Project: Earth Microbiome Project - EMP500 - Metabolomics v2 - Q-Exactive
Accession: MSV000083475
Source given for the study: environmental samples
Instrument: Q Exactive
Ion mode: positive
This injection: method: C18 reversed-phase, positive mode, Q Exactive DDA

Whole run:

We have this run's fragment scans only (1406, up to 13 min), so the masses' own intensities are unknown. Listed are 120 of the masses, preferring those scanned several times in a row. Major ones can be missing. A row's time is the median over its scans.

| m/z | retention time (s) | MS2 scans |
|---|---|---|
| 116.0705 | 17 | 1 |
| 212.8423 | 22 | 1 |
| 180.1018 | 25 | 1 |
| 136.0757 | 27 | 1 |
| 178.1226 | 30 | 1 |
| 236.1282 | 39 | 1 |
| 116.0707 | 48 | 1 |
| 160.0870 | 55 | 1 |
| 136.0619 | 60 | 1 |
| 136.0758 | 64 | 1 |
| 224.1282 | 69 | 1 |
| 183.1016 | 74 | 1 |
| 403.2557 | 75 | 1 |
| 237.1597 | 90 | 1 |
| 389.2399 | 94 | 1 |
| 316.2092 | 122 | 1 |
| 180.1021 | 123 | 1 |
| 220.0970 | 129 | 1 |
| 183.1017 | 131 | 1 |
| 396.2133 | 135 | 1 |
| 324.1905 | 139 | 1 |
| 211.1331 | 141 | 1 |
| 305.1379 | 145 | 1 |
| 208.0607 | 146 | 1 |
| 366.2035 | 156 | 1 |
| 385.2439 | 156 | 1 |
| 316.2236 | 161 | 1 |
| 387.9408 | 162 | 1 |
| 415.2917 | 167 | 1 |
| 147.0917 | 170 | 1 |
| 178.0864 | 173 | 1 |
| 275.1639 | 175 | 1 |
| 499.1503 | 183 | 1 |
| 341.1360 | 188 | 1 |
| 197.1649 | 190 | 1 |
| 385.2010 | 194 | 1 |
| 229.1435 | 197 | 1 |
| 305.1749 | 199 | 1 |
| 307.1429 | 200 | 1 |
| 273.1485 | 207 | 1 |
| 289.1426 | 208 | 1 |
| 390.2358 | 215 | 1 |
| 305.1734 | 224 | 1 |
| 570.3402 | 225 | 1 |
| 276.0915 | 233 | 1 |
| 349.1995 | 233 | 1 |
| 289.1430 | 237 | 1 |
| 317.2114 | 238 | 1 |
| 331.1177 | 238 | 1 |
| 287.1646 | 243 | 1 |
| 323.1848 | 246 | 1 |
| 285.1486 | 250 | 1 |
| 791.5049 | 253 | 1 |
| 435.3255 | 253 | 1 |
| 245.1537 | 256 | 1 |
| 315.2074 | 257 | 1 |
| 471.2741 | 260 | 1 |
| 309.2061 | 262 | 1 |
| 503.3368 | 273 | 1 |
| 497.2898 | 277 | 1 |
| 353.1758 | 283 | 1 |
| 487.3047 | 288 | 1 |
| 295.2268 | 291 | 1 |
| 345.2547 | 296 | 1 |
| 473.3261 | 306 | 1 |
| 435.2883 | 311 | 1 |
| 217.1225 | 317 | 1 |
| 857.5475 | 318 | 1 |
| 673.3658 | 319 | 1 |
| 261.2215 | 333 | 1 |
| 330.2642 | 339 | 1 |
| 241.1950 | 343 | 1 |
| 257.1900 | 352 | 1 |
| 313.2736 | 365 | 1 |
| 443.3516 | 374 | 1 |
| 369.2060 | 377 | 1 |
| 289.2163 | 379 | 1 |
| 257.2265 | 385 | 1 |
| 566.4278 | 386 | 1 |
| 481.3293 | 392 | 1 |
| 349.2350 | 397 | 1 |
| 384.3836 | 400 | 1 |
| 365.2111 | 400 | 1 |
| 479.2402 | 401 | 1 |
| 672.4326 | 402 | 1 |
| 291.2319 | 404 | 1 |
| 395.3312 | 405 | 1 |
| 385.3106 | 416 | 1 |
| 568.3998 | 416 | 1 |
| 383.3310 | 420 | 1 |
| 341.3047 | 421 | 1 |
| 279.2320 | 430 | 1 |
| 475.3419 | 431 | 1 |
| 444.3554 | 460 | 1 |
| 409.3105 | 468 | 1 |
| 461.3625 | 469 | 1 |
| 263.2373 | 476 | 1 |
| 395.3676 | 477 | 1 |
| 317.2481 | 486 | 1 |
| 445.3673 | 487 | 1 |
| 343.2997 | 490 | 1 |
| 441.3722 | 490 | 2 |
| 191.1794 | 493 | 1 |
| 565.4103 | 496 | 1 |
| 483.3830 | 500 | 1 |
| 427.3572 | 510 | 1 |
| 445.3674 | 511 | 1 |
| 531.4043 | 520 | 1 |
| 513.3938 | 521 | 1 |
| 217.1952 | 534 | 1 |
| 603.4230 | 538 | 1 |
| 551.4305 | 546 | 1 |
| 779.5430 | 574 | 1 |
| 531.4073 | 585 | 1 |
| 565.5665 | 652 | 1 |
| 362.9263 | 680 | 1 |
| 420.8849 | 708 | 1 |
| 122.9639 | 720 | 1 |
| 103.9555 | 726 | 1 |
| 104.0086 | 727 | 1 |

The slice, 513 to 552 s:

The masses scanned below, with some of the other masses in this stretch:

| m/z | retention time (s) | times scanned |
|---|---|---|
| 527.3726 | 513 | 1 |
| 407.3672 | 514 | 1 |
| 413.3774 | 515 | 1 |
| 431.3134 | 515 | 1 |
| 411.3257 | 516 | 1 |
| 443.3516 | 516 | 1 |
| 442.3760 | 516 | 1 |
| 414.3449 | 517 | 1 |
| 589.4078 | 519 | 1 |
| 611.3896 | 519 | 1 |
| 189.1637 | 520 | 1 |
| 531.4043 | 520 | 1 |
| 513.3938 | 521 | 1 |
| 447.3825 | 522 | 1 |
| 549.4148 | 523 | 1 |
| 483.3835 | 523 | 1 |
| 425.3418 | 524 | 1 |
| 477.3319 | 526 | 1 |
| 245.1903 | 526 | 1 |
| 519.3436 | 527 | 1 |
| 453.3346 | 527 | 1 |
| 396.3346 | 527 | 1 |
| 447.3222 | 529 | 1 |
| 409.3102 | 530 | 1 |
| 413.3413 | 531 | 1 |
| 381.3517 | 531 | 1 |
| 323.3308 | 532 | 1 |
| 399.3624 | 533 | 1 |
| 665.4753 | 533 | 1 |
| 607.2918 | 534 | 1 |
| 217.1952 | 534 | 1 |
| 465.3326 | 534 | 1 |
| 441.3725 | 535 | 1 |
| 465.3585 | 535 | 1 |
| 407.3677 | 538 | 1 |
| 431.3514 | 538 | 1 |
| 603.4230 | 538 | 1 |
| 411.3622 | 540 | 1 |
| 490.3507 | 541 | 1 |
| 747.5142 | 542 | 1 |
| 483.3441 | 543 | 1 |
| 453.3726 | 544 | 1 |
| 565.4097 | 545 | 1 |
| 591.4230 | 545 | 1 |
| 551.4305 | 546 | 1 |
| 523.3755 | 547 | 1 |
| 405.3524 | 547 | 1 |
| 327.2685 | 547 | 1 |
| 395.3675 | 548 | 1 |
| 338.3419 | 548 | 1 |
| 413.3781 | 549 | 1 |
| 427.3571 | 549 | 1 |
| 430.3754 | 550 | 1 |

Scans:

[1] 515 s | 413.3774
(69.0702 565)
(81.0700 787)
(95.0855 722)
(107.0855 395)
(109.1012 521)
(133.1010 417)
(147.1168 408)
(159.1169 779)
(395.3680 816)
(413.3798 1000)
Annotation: Ion formula C29H49O+; adduct and structure open. Likely class: Steroids and steroid derivatives.
Annotated peaks: 413.3798: C29H49O+ precursor; 395.3680: C29H47+ loss of H2O; 109.1012: C8H13+; 107.0855: C8H11+; 95.0855: C7H11+; 81.0700: C6H9+; 69.0702: C5H9+

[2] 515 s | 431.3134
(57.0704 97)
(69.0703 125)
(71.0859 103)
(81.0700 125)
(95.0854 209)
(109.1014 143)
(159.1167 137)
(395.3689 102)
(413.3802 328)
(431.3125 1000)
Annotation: Ion formula C25H44NaO4+; adduct and structure open. Another ion of the same compound would help confirm this.
Annotated peaks: 431.3125: C25H44NaO4+ precursor; 109.1014: C8H13+; 95.0854: C7H11+; 81.0700: C6H9+; 71.0859: C5H11+; 69.0703: C5H9+; 57.0704: C4H9+

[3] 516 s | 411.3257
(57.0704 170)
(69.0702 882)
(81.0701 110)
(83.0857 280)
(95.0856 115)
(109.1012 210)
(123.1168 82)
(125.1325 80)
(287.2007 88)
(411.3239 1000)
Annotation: Ion C28H43O2+, likely [M+H]+ of C28H42O2; structure open. Likely class: Steroids and steroid derivatives.
Structure candidates for C28H42O2 [M+H]+, most likely first: cyathisterone, CC(C)C(C)C=CC(C)C1CCC2C3=CC(=O)C4CC(=O)CCC4(C)C3CCC21C 0.08; CC(C)C(C)C=CC(C)C1CCC2C3=CC=C4CC(O)CCC4(C)C3C(=O)CC21C 0.04; not listed 0.88
Annotated peaks: 411.3239: C28H43O2+ precursor; 287.2007: C19H27O2+ loss of C9H16; 125.1325: C9H17+; 109.1012: C8H13+; 95.0856: C7H11+; 83.0857: C6H11+; 81.0701: C6H9+; 69.0702: C5H9+; 57.0704: C4H9+

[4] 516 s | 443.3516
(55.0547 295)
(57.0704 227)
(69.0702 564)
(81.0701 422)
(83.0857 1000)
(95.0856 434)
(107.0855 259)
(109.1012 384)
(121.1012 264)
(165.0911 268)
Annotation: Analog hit: 24(S)-hydroxycholesterol | CC(C)C(O)CCC(C)C1CCC2C3CC=C4CC(O)CCC4(C)C3CCC12C | [M+H-H2O]+ | delta +58.0055 | +C2H2O2. Ion formula C29H47O3+. The scaffold is a hypothesis.
Annotated peaks: 165.0911: C10H13O2+; 109.1012: C8H13+; 107.0855: C8H11+; 95.0856: C7H11+; 83.0857: C6H11+; 81.0701: C6H9+; 69.0702: C5H9+; 57.0704: C4H9+; 55.0547: C4H7+

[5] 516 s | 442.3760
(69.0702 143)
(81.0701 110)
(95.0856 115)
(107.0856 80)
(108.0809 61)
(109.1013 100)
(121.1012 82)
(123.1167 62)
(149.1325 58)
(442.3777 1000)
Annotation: Ion formula C30H49O2+; adduct and structure open. Likely class: Prenol lipids. The selected precursor is its M+1 isotope peak.

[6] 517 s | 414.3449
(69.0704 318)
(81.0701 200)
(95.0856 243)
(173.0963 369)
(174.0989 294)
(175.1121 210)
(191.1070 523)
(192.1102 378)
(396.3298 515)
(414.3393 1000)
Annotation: Ion formula C28H45O2+; adduct and structure open. The selected precursor is its M+1 isotope peak.

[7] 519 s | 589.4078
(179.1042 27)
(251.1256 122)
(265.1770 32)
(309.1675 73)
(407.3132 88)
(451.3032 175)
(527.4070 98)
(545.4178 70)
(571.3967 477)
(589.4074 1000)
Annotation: Best ion formula, uncertain: C33H58NaO7+.
Annotated peaks: 589.4074: C33H58NaO7+ precursor; 571.3967: C33H56NaO6+ loss of H2O; 545.4178: C32H58NaO5+ loss of CO2; 527.4070: C32H56NaO4+ loss of CH2O3; 451.3032: C24H44NaO6+ loss of C9H14O; 407.3132: C23H44NaO4+ loss of C10H14O3; 309.1675: C15H26NaO5+; 265.1770: C14H26NaO3+; 251.1256: C12H20NaO4+; 179.1042: C9H16NaO2+

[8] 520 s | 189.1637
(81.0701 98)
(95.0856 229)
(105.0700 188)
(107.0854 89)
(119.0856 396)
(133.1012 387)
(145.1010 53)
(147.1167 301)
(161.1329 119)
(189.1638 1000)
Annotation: Ion formula C14H21+; adduct and structure open.
Annotated peaks: 189.1638: C14H21+ precursor; 119.0856: C9H11+ loss of C5H10; 107.0854: C8H11+ loss of C6H10; 105.0700: C8H9+ loss of C6H12; 95.0856: C7H11+ loss of C7H10; 81.0701: C6H9+ loss of C8H12

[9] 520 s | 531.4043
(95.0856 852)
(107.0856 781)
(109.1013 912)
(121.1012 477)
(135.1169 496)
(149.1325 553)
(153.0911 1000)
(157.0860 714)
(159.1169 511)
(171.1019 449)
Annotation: Ion formula C33H55O5+; adduct and structure open.
Annotated peaks: 171.1019: C9H15O3+; 157.0860: C8H13O3+; 153.0911: C9H13O2+; 149.1325: C11H17+; 109.1013: C8H13+; 107.0856: C8H11+; 95.0856: C7H11+

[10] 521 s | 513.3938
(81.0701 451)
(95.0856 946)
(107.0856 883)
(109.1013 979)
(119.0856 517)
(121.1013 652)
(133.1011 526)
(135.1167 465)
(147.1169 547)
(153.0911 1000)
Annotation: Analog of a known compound (CC(=CCCC(C)C1CCC2(C)C3=CCC4C(C)(C)C(=O)CCC4(C)C3CCC12C)C(=O)O); mass difference +58.0419, +C3H6O. So [M+H]+ of C33H52O4. Treat the relationship as a lead only.
Annotated peaks: 153.0911: C9H13O2+; 119.0856: C9H11+; 109.1013: C8H13+; 107.0856: C8H11+; 95.0856: C7H11+; 81.0701: C6H9+

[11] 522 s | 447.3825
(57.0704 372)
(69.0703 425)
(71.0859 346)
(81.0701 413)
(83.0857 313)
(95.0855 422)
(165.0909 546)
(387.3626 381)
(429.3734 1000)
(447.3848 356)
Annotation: Ion formula C29H51O3+; adduct and structure open.
Annotated peaks: 447.3848: C29H51O3+ precursor; 429.3734: C29H49O2+ loss of H2O; 387.3626: C27H47O+ loss of C2H4O2; 165.0909: C10H13O2+; 95.0855: C7H11+; 83.0857: C6H11+; 81.0701: C6H9+; 71.0859: C5H11+; 69.0703: C5H9+; 57.0704: C4H9+

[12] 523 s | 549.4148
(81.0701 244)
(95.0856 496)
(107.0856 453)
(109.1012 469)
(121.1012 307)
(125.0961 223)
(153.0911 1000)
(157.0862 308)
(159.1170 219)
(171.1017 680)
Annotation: Best ion formula, uncertain: C33H57O6+.
Annotated peaks: 171.1017: C9H15O3+; 157.0862: C8H13O3+; 153.0911: C9H13O2+; 125.0961: C8H13O+; 109.1012: C8H13+; 107.0856: C8H11+; 95.0856: C7H11+; 81.0701: C6H9+

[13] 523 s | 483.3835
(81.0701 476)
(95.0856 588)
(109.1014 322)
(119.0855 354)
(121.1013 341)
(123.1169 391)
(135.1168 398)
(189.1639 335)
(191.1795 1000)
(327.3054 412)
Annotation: Ion C32H51O3+, likely [M+H]+ of C32H50O3; structure open. Likely class: Prenol lipids.
Annotated peaks: 327.3054: C24H39+ loss of C8H12O3; 191.1795: C14H23+; 189.1639: C14H21+; 119.0855: C9H11+; 109.1014: C8H13+; 95.0856: C7H11+; 81.0701: C6H9+

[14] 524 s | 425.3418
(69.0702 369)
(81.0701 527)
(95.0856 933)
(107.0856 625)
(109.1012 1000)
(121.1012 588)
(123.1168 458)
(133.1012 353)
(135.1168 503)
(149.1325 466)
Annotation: Ion formula C29H45O2+; adduct and structure open.
Annotated peaks: 149.1325: C11H17+; 109.1012: C8H13+; 107.0856: C8H11+; 95.0856: C7H11+; 81.0701: C6H9+; 69.0702: C5H9+

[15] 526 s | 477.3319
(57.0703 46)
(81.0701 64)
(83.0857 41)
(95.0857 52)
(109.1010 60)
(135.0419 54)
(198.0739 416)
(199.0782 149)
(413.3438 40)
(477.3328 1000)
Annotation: Low-mass fragments fit 109.1010 C8H13+, 95.0857 C7H11+, 83.0857 C6H11+, 81.0701 C6H9+, 57.0703 C4H9+.

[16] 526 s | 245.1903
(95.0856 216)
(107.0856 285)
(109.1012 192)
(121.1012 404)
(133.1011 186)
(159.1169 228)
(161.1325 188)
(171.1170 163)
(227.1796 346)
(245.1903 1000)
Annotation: Ion formula C17H25O+; adduct and structure open.
Annotated peaks: 245.1903: C17H25O+ precursor; 227.1796: C17H23+ loss of H2O; 171.1170: C13H15+ loss of C4H10O; 109.1012: C8H13+ loss of C9H12O; 107.0856: C8H11+ loss of C9H14O; 95.0856: C7H11+ loss of C10H14O

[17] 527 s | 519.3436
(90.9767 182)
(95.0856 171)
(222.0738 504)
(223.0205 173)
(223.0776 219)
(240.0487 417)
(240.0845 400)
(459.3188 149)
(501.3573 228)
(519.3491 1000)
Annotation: Low-mass fragments fit 95.0856 C7H11+.

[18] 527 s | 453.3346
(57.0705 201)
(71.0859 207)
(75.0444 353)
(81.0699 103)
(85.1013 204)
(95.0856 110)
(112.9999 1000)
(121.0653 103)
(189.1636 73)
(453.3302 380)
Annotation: Best ion formula, uncertain: C30H45O3+. This spectrum alone may not be enough to confirm it.
Annotated peaks: 189.1636: C14H21+; 121.0653: C8H9O+; 95.0856: C7H11+; 85.1013: C6H13+; 81.0699: C6H9+; 75.0444: C3H7O2+; 71.0859: C5H11+; 57.0705: C4H9+

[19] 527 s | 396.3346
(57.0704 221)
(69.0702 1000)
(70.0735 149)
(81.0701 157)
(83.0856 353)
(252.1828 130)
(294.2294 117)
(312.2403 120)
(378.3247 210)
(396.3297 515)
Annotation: Best ion formula, uncertain: C28H43O+. The selected precursor is its M+1 isotope peak.

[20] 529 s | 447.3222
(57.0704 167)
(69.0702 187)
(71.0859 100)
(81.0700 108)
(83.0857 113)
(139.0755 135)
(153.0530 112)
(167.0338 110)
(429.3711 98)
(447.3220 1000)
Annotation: Candidate ion formulas, none certain: C26H43N2O4+ 0.39. Low-mass fragments fit 139.0755 C8H11O2+, 83.0857 C6H11+, 81.0700 C6H9+, 71.0859 C5H11+, 69.0702 C5H9+, 57.0704 C4H9+.

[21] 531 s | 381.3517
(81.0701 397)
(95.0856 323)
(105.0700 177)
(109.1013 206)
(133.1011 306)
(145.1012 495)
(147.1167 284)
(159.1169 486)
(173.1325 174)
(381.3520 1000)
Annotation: Ion formula C28H45+; adduct and structure open. Likely class: Steroids and steroid derivatives.
Annotated peaks: 381.3520: C28H45+ precursor; 109.1013: C8H13+; 105.0700: C8H9+; 95.0856: C7H11+; 81.0701: C6H9+

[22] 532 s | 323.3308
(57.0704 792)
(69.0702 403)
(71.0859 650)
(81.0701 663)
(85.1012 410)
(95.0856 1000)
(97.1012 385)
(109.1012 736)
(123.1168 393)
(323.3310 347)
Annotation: Ion formula C22H43O+; adduct and structure open.
Annotated peaks: 323.3310: C22H43O+ precursor; 109.1012: C8H13+; 97.1012: C7H13+; 95.0856: C7H11+; 85.1012: C6H13+; 81.0701: C6H9+; 71.0859: C5H11+; 69.0702: C5H9+; 57.0704: C4H9+

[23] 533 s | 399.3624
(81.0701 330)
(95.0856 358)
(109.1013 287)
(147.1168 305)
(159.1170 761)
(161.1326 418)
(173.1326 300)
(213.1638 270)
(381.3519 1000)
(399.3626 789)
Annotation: Ion formula C28H47O+; adduct and structure open. Likely class: Steroids and steroid derivatives.
Structure candidates, most likely first: ergosta-5,7-dien-3betabeta-ol, CC(C)C(C)CCC(C)C1CCC2C3=CC=C4CC(O)CCC4(C)C3CCC21C as [M+H]+ 0.09; CC(C)C(C)CCC(C)C1CCC2C3C(O)C(O)C4CC(O)CCC4(C)C3CCC12C as [M+H-2H2O]+ (in silico) 0.03; not listed 0.88
Annotated peaks: 399.3626: C28H47O+ precursor; 381.3519: C28H45+ loss of H2O; 213.1638: C16H21+ loss of C12H26O; 109.1013: C8H13+; 95.0856: C7H11+; 81.0701: C6H9+

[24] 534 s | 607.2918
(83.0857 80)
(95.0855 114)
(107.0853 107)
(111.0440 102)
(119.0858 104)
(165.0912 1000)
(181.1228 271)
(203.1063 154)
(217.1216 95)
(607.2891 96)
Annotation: Candidate ion formulas, none certain: C36H39N4O5+ 0.11. Low-mass fragments fit 165.0912 C10H13O2+, 119.0858 C9H11+, 111.0440 C6H7O2+, 107.0853 C8H11+, 95.0855 C7H11+, 83.0857 C6H11+.

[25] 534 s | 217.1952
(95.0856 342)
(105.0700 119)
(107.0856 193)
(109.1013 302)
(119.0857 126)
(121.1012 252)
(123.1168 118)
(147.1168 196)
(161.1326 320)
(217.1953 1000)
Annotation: Ion formula C16H25+; adduct and structure open.
Annotated peaks: 217.1953: C16H25+ precursor; 119.0857: C9H11+ loss of C7H14; 109.1013: C8H13+ loss of C8H12; 107.0856: C8H11+ loss of C8H14; 105.0700: C8H9+ loss of C8H16; 95.0856: C7H11+ loss of C9H14

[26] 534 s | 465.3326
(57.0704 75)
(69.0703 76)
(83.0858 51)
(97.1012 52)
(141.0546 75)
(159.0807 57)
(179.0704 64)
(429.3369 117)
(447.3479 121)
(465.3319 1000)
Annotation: Low-mass fragments fit 141.0546 C7H9O3+, 97.1012 C7H13+, 83.0858 C6H11+, 69.0703 C5H9+, 57.0704 C4H9+.

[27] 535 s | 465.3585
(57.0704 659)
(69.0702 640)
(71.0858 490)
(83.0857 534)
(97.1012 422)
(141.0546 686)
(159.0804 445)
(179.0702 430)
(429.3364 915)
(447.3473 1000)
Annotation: Best ion formula, uncertain: C28H49O5+.
Annotated peaks: 447.3473: C28H47O4+ loss of H2O; 429.3364: C28H45O3+ loss of 2 H2O; 179.0702: C10H11O3+; 159.0804: C11H11O+; 141.0546: C7H9O3+; 97.1012: C7H13+; 83.0857: C6H11+; 71.0858: C5H11+; 69.0702: C5H9+; 57.0704: C4H9+

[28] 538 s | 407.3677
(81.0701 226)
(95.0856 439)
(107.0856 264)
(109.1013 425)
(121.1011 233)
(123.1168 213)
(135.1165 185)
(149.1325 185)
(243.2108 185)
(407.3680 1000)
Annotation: Ion formula C30H47+; adduct and structure open.
Annotated peaks: 407.3680: C30H47+ precursor; 243.2108: C18H27+ loss of C12H20; 149.1325: C11H17+; 109.1013: C8H13+; 107.0856: C8H11+; 95.0856: C7H11+; 81.0701: C6H9+

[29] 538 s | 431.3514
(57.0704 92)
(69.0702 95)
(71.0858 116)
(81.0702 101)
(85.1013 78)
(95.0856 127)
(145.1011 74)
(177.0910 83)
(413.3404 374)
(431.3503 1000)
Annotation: Ion C28H47O3+, likely [M+H]+ of C28H46O3; structure open.
Annotated peaks: 431.3503: C28H47O3+ precursor; 413.3404: C28H45O2+ loss of H2O; 177.0910: C11H13O2+; 95.0856: C7H11+; 85.1013: C6H13+; 81.0702: C6H9+; 71.0858: C5H11+; 69.0702: C5H9+; 57.0704: C4H9+

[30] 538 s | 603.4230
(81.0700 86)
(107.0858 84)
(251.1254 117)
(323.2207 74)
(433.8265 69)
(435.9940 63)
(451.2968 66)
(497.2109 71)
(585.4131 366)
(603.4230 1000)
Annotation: Best ion formula, uncertain: C34H60NaO7+.
Annotated peaks: 603.4230: C34H60NaO7+ precursor; 585.4131: C34H58NaO6+ loss of H2O; 323.2207: C19H31O4+; 251.1254: C12H20NaO4+; 107.0858: C8H11+; 81.0700: C6H9+

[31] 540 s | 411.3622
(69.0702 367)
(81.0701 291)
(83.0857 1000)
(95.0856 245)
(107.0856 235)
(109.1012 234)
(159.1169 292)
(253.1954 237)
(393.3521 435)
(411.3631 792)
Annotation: Ion formula C29H47O+; adduct and structure open. Likely class: Steroids and steroid derivatives.
Annotated peaks: 411.3631: C29H47O+ precursor; 393.3521: C29H45+ loss of H2O; 253.1954: C19H25+ loss of C10H22O; 109.1012: C8H13+; 107.0856: C8H11+; 95.0856: C7H11+; 83.0857: C6H11+; 81.0701: C6H9+; 69.0702: C5H9+

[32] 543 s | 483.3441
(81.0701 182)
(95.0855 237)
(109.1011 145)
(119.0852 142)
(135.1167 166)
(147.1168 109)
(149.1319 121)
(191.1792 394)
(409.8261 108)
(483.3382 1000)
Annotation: Low-mass fragments fit 119.0852 C9H11+, 109.1011 C8H13+, 95.0855 C7H11+, 81.0701 C6H9+.

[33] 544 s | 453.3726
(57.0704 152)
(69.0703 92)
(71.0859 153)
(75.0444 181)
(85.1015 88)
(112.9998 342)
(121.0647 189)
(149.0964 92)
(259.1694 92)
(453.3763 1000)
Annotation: Low-mass fragments fit 149.0964 C10H13O+, 121.0647 C8H9O+, 85.1015 C6H13+, 75.0444 C3H7O2+, 71.0859 C5H11+, 69.0703 C5H9+, 57.0704 C4H9+.

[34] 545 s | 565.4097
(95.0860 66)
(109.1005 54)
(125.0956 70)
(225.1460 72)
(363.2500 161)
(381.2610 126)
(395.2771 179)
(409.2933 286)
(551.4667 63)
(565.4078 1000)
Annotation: Low-mass fragments fit 125.0956 C8H13O+, 95.0860 C7H11+.

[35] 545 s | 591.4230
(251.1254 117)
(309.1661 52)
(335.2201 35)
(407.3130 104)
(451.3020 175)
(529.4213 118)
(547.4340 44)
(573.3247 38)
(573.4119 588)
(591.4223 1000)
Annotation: Ion C33H60NaO7+, likely [M+Na]+ of C33H60O7; structure open. Likely class: Prenol lipids.
Structure candidates for C33H60O7 [M+Na]+, most likely first: CCCC(C)C=C(C)C(O)C(C)C=CCCC(O)C(C)C(O)C(C)C(O)C(C)C1OC(C(C)C(=O)O)CCC1C 0.48; CCCCCCCCCCCCC(O)C1CCC(C(O)CCC(O)CCCCCC2CC(CC(C)=O)C(=O)O2)O1 0.11; CCCC(O)C=C(C)C(C)C(C)C=CCCC(O)C(C)C(O)C(C)C(O)C(C)C1OC(C(C)C(=O)O)CCC1C 0.06; CCCCC=C(C)C(O)C(C)C=C(C)CCC(O)C(C)C(O)C(C)C(O)C(C)C1OC(C(C)C(=O)O)CCC1C 0.04; CCCCCCCCCCCCC(O)C1CCC(C(O)CCC(O)CCCCCC(O)CC2=CC(C)OC2=O)O1 0.03; not listed 0.28
Annotated peaks: 591.4223: C33H60NaO7+ precursor; 573.4119: C33H58NaO6+ loss of H2O; 547.4340: C32H60NaO5+ loss of CO2; 529.4213: C32H58NaO4+ loss of CH2O3; 451.3020: C24H44NaO6+ loss of C9H16O; 407.3130: C23H44NaO4+ loss of C10H16O3; 335.2201: C18H32NaO4+; 251.1254: C12H20NaO4+

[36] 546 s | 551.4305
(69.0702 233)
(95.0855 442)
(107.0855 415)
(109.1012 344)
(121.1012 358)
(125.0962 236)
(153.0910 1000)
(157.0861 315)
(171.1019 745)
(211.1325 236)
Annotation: Ion formula C33H59O6+; adduct and structure open.
Annotated peaks: 211.1325: C12H19O3+; 171.1019: C9H15O3+; 157.0861: C8H13O3+; 153.0910: C9H13O2+; 125.0962: C8H13O+; 109.1012: C8H13+; 107.0855: C8H11+; 95.0855: C7H11+; 69.0702: C5H9+

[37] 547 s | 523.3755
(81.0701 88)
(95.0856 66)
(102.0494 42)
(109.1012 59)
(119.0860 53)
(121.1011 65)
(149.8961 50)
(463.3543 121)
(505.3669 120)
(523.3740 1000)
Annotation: Best ion formula, uncertain: C32H52NaO4+.
Structure candidates for C32H52O4 [M+Na]+, most likely first: Astraeusin M, CC(=O)OC1CCC2(C)C3=C(CCC2C1(C)C)C1(C)CC(O)C(C(C)(O)CCC=C(C)C)C1(C)CC3 0.11; 3beta-Hydroxylanostane-7,11-dione acetate, CC(=O)OC1CCC2(C)C3C(=O)CC4(C)C(C(C)CCCC(C)C)CCC4(C)C3C(=O)CC2C1(C)C 0.05; not listed 0.84
Annotated peaks: 523.3740: C32H52NaO4+ precursor; 505.3669: C32H50NaO3+ loss of H2O; 463.3543: C30H48NaO2+ loss of C2H4O2; 119.0860: C9H11+; 109.1012: C8H13+; 95.0856: C7H11+; 81.0701: C6H9+

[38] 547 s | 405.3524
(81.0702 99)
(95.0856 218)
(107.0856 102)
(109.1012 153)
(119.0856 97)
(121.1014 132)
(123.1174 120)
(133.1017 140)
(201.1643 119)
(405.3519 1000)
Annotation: Best ion formula, uncertain: C30H45+.
Annotated peaks: 405.3519: C30H45+ precursor; 201.1643: C15H21+; 119.0856: C9H11+; 109.1012: C8H13+; 107.0856: C8H11+; 95.0856: C7H11+; 81.0702: C6H9+

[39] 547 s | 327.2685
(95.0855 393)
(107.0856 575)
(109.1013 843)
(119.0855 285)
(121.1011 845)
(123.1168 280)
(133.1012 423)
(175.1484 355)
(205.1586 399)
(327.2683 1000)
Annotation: Ion formula C23H35O+; adduct and structure open.
Annotated peaks: 327.2683: C23H35O+ precursor; 205.1586: C14H21O+ loss of C9H14; 175.1484: C13H19+ loss of C10H16O; 119.0855: C9H11+; 109.1013: C8H13+; 107.0856: C8H11+; 95.0855: C7H11+

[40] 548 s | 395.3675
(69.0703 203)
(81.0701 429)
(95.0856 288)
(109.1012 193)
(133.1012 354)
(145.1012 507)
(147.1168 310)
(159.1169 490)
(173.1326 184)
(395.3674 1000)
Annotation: Ion formula C29H47+; adduct and structure open. Likely class: Steroids and steroid derivatives.
Annotated peaks: 395.3674: C29H47+ precursor; 109.1012: C8H13+; 95.0856: C7H11+; 81.0701: C6H9+; 69.0703: C5H9+

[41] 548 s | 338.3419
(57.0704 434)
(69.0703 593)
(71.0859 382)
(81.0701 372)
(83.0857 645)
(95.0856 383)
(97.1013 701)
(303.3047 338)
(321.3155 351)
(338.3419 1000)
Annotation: Ion C22H44NO+, likely [M+H]+ of C22H43NO; structure open. Likely class: Fatty Acyls.
Annotated peaks: 338.3419: C22H44NO+ precursor; 321.3155: C22H41O+ loss of NH3; 303.3047: C22H39+ loss of H2O + NH3; 97.1013: C7H13+; 95.0856: C7H11+; 83.0857: C6H11+; 81.0701: C6H9+; 71.0859: C5H11+; 69.0703: C5H9+; 57.0704: C4H9+

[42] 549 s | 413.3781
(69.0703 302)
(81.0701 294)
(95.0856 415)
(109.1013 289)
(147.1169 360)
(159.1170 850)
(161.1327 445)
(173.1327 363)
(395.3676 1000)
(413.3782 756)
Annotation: Level 3: related to the [M+H-H2O]+ ion of 7alpha-Hydroxycholesterol, CC(C)CCCC(C)C1CCC2C3C(O)C=C4CC(O)CCC4(C)C3CCC12C, with +C2H4 (+28.0313 Da). That gives C29H49O+.
Annotated peaks: 413.3782: C29H49O+ precursor; 395.3676: C29H47+ loss of H2O; 109.1013: C8H13+; 95.0856: C7H11+; 81.0701: C6H9+; 69.0703: C5H9+

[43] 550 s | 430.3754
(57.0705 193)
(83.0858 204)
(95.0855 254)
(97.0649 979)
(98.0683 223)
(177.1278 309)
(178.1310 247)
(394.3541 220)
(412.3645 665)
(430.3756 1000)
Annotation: Best ion formula, uncertain: C29H49O2+. The selected precursor is its M+1 isotope peak.

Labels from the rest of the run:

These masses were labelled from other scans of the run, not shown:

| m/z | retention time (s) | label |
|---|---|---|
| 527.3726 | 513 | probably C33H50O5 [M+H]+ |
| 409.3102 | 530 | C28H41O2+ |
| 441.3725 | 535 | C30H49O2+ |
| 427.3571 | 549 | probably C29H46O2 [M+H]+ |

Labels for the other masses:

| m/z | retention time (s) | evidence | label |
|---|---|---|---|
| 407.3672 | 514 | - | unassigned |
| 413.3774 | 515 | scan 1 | C29H49O+ |
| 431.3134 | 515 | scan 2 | probably C25H44NaO4+ |
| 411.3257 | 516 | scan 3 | probably C28H42O2 [M+H]+ |
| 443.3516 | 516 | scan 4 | C29H47O3+ |
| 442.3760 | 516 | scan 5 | perhaps an isotope peak of C30H49O2+ |
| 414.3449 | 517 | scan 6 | perhaps an isotope peak of C28H45O2+ |
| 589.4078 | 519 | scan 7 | tentatively C33H58NaO7+ |
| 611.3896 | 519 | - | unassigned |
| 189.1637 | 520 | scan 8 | C14H21+ |
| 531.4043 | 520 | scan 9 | C33H55O5+ |
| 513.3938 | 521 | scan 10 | probably C33H52O4 [M+H]+ |
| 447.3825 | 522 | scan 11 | C29H51O3+ |
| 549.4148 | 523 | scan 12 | tentatively C33H57O6+ |
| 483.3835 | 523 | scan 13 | probably C32H50O3 [M+H]+ |
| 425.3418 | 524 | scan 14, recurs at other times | C29H45O2+ (perhaps background, or a peak's tail) |
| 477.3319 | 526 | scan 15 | unassigned |
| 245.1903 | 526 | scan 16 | C17H25O+ |
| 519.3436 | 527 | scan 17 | unassigned |
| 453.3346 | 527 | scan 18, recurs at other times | tentatively C30H45O3+ (perhaps background, or a peak's tail) |
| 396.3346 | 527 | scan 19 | perhaps an isotope peak of C28H43O+ |
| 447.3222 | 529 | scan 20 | unassigned |
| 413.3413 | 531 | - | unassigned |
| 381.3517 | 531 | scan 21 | C28H45+ |
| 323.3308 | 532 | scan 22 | C22H43O+ |
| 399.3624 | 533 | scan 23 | C28H47O+ |
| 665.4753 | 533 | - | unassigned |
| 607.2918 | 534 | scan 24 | unassigned |
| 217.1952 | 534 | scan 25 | C16H25+ |
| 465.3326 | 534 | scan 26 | unassigned |
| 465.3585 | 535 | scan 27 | tentatively C28H49O5+ |
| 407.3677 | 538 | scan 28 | C30H47+ |
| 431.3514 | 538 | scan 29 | probably C28H46O3 [M+H]+ |
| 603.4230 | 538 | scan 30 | tentatively C34H60NaO7+ |
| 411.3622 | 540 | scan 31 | C29H47O+ |
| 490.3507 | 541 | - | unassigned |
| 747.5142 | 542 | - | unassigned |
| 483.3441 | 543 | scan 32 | unassigned |
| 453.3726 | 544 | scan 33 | unassigned |
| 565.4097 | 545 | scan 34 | unassigned |
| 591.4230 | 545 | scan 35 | probably C33H60O7 [M+Na]+ |
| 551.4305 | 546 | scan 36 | C33H59O6+ |
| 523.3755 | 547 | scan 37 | tentatively C32H52NaO4+ |
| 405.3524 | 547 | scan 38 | tentatively C30H45+ |
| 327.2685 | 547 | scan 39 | C23H35O+ |
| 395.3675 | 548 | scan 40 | C29H47+ |
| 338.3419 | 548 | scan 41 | probably C22H43NO [M+H]+ |
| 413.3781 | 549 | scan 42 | C29H49O+ |
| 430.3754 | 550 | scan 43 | perhaps an isotope peak of C29H49O2+ |